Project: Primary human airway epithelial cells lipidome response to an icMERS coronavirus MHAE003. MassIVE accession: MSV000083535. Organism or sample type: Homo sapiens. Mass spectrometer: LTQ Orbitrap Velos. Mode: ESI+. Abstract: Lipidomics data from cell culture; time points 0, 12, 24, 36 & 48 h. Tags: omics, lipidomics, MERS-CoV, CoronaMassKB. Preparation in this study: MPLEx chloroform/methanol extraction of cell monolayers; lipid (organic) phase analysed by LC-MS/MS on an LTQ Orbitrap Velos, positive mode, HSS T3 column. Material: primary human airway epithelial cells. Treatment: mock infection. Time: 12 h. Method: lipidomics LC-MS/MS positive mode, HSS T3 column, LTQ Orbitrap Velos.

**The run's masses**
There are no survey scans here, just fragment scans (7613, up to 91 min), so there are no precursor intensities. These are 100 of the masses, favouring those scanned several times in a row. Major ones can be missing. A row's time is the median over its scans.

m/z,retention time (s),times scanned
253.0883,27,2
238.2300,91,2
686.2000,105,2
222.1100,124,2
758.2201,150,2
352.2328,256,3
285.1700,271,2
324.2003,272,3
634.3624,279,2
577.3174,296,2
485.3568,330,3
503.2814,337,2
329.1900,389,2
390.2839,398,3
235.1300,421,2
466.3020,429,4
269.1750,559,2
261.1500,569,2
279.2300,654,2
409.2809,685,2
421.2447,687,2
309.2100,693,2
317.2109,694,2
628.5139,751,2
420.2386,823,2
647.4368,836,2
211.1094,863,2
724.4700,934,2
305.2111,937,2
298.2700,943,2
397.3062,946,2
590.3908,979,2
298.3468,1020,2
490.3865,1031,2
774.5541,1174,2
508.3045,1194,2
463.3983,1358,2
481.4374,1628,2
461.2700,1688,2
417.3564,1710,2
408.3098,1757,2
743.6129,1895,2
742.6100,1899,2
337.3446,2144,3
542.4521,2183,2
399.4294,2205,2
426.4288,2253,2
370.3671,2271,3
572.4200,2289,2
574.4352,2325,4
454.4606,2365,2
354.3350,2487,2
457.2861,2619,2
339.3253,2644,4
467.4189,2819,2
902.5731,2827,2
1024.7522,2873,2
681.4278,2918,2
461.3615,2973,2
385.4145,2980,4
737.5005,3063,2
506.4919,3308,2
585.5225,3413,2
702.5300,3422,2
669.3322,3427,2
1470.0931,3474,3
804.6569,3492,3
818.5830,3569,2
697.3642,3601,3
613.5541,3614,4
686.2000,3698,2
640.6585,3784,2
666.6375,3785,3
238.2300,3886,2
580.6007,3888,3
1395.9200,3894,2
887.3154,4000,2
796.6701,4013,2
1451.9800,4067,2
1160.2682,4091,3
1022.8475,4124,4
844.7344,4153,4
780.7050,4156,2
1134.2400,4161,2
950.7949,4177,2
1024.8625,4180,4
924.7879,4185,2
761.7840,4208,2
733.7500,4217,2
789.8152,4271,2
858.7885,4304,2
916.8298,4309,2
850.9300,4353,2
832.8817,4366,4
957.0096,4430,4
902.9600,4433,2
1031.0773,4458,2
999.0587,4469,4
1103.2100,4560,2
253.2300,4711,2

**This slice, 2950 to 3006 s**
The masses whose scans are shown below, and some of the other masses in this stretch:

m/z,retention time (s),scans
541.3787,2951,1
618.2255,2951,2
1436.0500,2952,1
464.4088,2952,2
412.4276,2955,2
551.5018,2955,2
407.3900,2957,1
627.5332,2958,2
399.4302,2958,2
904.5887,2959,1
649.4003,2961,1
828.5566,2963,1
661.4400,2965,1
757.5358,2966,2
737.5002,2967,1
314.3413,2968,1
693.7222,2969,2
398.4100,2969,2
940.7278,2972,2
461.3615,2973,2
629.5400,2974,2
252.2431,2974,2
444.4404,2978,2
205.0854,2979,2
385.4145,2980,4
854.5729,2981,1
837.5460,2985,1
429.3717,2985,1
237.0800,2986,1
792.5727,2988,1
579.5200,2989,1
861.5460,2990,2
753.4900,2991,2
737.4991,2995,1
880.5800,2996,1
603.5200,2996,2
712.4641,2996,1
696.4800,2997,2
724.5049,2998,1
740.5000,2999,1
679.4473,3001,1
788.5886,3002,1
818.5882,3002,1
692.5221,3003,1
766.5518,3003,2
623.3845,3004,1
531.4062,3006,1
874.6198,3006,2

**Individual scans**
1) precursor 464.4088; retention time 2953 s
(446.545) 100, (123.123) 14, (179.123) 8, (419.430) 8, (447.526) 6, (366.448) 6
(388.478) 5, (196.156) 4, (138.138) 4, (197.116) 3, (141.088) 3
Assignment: The ion is C29H54NO3+. This scan alone may not settle the call. Much of the strong signal is not assigned to this ion.

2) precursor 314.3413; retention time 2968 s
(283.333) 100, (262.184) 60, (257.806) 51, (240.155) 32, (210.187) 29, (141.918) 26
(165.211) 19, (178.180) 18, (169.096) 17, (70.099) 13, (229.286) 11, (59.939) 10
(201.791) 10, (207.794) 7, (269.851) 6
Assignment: Ion formula probably C20H44NO+. This scan alone may not settle the call. Much of the strong signal is not assigned to this ion.

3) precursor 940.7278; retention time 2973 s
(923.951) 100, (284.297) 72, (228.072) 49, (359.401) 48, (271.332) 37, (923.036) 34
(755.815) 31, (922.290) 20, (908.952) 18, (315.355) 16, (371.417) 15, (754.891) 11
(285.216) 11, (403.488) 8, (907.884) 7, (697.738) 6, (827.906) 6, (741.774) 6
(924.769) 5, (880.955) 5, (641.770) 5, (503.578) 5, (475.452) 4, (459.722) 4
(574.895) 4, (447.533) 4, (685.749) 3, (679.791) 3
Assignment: The ion is C50H102NO14+. This scan alone may not settle the call. Much of the strong signal is not assigned to this ion.

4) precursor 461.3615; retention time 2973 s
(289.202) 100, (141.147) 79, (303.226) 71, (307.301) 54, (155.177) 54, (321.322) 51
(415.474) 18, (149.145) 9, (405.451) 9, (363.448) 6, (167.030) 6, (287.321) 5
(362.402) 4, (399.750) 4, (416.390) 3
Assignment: The ion is C29H49O4+. This scan alone may not settle the call. Much of the strong signal is not assigned to this ion.

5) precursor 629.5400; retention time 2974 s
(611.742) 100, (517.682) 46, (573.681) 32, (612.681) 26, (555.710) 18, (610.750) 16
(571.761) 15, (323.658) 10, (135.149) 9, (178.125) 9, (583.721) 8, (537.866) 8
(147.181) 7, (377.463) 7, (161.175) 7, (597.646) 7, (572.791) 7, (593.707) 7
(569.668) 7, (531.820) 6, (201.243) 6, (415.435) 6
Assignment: Ion formula probably C41H71O4+. The selected precursor is its M+2 isotope peak.

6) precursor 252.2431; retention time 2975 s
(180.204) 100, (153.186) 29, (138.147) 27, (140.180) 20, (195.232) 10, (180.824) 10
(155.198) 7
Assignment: The ion is C15H30N3+. This scan alone may not settle the call. Much of the strong signal is not assigned to this ion.

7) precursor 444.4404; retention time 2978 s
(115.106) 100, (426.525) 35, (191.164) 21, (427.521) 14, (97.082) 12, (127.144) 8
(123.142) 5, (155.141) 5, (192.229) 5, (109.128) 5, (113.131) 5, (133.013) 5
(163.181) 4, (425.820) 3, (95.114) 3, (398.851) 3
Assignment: Ion formula probably C27H58NO3+. Much of the strong signal is not assigned to this ion.

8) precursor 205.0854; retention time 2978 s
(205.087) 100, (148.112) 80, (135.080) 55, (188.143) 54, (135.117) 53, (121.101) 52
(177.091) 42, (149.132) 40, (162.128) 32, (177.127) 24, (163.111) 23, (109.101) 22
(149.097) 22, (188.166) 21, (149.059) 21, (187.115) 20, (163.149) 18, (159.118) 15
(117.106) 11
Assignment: Ion formula probably C12H13O3+. The call may need more than this one scan.

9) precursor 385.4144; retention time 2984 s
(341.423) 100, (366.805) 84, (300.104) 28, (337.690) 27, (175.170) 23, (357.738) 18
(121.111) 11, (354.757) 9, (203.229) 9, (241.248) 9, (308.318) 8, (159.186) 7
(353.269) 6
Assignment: Precursor loses CO2 to 341.423. Fragments with one fitting formula: 159.186 C9H23N2+.

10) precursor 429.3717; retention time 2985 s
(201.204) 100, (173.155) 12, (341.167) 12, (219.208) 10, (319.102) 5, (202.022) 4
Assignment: Ion formula probably C29H49O2+. This scan alone may not settle the call.

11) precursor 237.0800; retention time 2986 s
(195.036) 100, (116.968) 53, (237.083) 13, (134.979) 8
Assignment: Reads as inorganic or metal-containing ion.

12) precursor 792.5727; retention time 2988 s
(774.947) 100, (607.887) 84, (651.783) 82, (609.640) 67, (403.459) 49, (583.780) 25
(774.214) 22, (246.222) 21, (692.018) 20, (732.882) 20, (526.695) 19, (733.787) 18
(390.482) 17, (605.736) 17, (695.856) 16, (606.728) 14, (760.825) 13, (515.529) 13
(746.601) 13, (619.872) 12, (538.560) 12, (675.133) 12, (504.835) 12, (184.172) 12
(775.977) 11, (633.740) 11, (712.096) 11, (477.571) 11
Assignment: Ion formula probably C42H83NO10P+. Much of the strong signal is not assigned to this ion.

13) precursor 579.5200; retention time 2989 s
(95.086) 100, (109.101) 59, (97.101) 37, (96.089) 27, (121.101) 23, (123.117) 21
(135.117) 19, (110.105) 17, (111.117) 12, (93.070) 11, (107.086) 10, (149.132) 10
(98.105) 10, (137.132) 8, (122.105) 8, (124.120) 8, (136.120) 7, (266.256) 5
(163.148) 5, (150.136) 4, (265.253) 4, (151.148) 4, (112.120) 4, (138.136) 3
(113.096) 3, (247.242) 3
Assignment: Fragments with one fitting formula: 149.132 C11H17+, 137.132 C10H17+, 135.117 C10H15+, 123.117 C9H15+, 121.101 C9H13+, 111.117 C8H15+, 109.101 C8H13+, 107.086 C8H11+, 97.101 C7H13+, 95.086 C7H11+, 93.070 C7H9+.

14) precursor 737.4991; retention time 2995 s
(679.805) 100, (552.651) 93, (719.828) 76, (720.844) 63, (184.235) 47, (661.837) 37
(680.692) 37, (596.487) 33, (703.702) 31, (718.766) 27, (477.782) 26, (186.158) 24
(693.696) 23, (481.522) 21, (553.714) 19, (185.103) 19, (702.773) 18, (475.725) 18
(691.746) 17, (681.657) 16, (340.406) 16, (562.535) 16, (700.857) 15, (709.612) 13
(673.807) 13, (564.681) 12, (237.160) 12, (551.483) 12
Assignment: Ion formula probably C37H74N2O10P+. This scan alone may not settle the call. Much of the strong signal is not assigned to this ion.

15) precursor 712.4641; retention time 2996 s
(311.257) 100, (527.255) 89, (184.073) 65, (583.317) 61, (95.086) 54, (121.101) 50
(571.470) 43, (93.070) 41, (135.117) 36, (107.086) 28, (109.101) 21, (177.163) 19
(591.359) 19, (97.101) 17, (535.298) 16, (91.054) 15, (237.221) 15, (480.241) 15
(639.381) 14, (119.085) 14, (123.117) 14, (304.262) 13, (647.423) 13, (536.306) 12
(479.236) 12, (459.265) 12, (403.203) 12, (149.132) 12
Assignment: Fragments with one fitting formula: 135.117 C10H15+, 123.117 C9H15+, 121.101 C9H13+, 119.085 C9H11+, 109.101 C8H13+, 107.086 C8H11+, 97.101 C7H13+, 95.086 C7H11+, 93.070 C7H9+, 91.054 C7H7+.

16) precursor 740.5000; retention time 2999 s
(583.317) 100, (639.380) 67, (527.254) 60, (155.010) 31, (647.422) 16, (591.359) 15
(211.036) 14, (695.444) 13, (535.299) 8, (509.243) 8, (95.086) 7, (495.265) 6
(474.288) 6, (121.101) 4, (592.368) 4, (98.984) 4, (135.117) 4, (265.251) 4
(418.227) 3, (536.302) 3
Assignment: Precursor loses C2H7N to 695.444. Fragments with one fitting formula: 95.086 C7H11+.

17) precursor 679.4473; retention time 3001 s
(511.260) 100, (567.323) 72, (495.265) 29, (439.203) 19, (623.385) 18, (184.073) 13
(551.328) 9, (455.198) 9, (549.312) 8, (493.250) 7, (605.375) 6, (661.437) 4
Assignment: Ion formula probably C42H64O5P+.
Peak formulas, by exact mass: 439.203 C26H32O4P+; 455.198 C26H32O5P+; 493.250 C30H38O4P+ (loss of C12H26O); 495.265 C30H40O4P+ (loss of C12H24O); 511.260 C30H40O5P+ (loss of C12H24); 549.312 C34H46O4P+ (loss of C8H18O); 551.328 C34H48O4P+ (loss of C8H16O); 567.323 C34H48O5P+ (loss of C8H16); 605.375 C38H54O4P+ (loss of C4H10O); 623.385 C38H56O5P+ (loss of C4H8); 661.437 C42H62O4P+ (loss of H2O)
Ranked candidates for C42H63O5P [M+H]+: 0.14 CC(C)(C)c1ccc(OP(=O)(Oc2ccc(C(C)(C)C)cc2C(C)(C)C)Oc2ccc(C(C)(C)CO)cc2C(C)(C)C)c(C(C)(C)C)c1 (in silico); 0.86 none of these

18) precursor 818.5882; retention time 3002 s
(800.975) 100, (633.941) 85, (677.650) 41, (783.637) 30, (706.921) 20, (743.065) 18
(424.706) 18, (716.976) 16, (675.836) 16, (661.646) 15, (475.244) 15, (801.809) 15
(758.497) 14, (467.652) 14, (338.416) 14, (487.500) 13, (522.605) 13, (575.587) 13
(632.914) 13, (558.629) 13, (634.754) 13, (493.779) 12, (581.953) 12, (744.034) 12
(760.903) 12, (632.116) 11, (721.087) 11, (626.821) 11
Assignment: Ion formula probably C44H85NO10P+. Much of the strong signal is not assigned to this ion.

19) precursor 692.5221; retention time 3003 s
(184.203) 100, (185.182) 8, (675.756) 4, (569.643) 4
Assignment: Ion formula probably C37H75NO8P+. Much of the strong signal is not assigned to this ion.

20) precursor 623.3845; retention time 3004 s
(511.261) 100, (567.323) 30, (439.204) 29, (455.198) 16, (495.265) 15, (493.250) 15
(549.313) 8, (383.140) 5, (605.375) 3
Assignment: Formula candidates: C45H51O2+ 0.42; C38H56O5P+ 0.27. Precursor loses C4H8 to 567.323.

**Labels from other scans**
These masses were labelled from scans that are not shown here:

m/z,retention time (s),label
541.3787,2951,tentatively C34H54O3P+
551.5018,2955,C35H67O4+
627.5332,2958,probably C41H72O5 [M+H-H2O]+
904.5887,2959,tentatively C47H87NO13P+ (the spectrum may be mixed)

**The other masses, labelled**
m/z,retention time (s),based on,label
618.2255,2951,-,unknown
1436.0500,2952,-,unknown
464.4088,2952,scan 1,probably C29H54NO3+ (the spectrum may be mixed)
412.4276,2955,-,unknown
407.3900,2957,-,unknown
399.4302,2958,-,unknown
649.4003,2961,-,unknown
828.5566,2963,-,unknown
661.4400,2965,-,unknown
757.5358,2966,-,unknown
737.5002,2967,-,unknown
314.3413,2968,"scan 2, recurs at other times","tentatively C20H44NO+ (the spectrum may be mixed) (perhaps background, or a peak's tail)"
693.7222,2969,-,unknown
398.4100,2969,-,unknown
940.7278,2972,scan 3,probably C50H102NO14+ (the spectrum may be mixed)
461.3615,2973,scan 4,probably C29H49O4+ (the spectrum may be mixed)
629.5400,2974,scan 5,perhaps an isotope peak of C41H71O4+
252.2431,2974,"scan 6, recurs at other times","probably C15H30N3+ (the spectrum may be mixed) (perhaps background, or a peak's tail)"
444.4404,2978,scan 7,tentatively C27H58NO3+ (the spectrum may be mixed)
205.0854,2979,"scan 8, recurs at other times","tentatively C12H13O3+ (perhaps background, or a peak's tail)"
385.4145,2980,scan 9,unknown
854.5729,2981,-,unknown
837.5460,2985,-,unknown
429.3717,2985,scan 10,tentatively C29H49O2+
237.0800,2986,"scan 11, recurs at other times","probably an inorganic or metal-containing ion (perhaps background, or a peak's tail)"
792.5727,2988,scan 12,tentatively C42H83NO10P+ (the spectrum may be mixed)
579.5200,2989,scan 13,unknown
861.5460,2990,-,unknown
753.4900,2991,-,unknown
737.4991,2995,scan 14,tentatively C37H74N2O10P+ (the spectrum may be mixed)
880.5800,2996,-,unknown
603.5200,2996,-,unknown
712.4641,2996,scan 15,unknown
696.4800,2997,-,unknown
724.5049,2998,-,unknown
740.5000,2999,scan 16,unknown
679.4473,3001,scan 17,tentatively C42H64O5P+
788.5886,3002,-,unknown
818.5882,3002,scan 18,tentatively C44H85NO10P+ (the spectrum may be mixed)
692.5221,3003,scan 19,tentatively C37H75NO8P+ (the spectrum may be mixed)
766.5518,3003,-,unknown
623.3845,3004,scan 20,unknown
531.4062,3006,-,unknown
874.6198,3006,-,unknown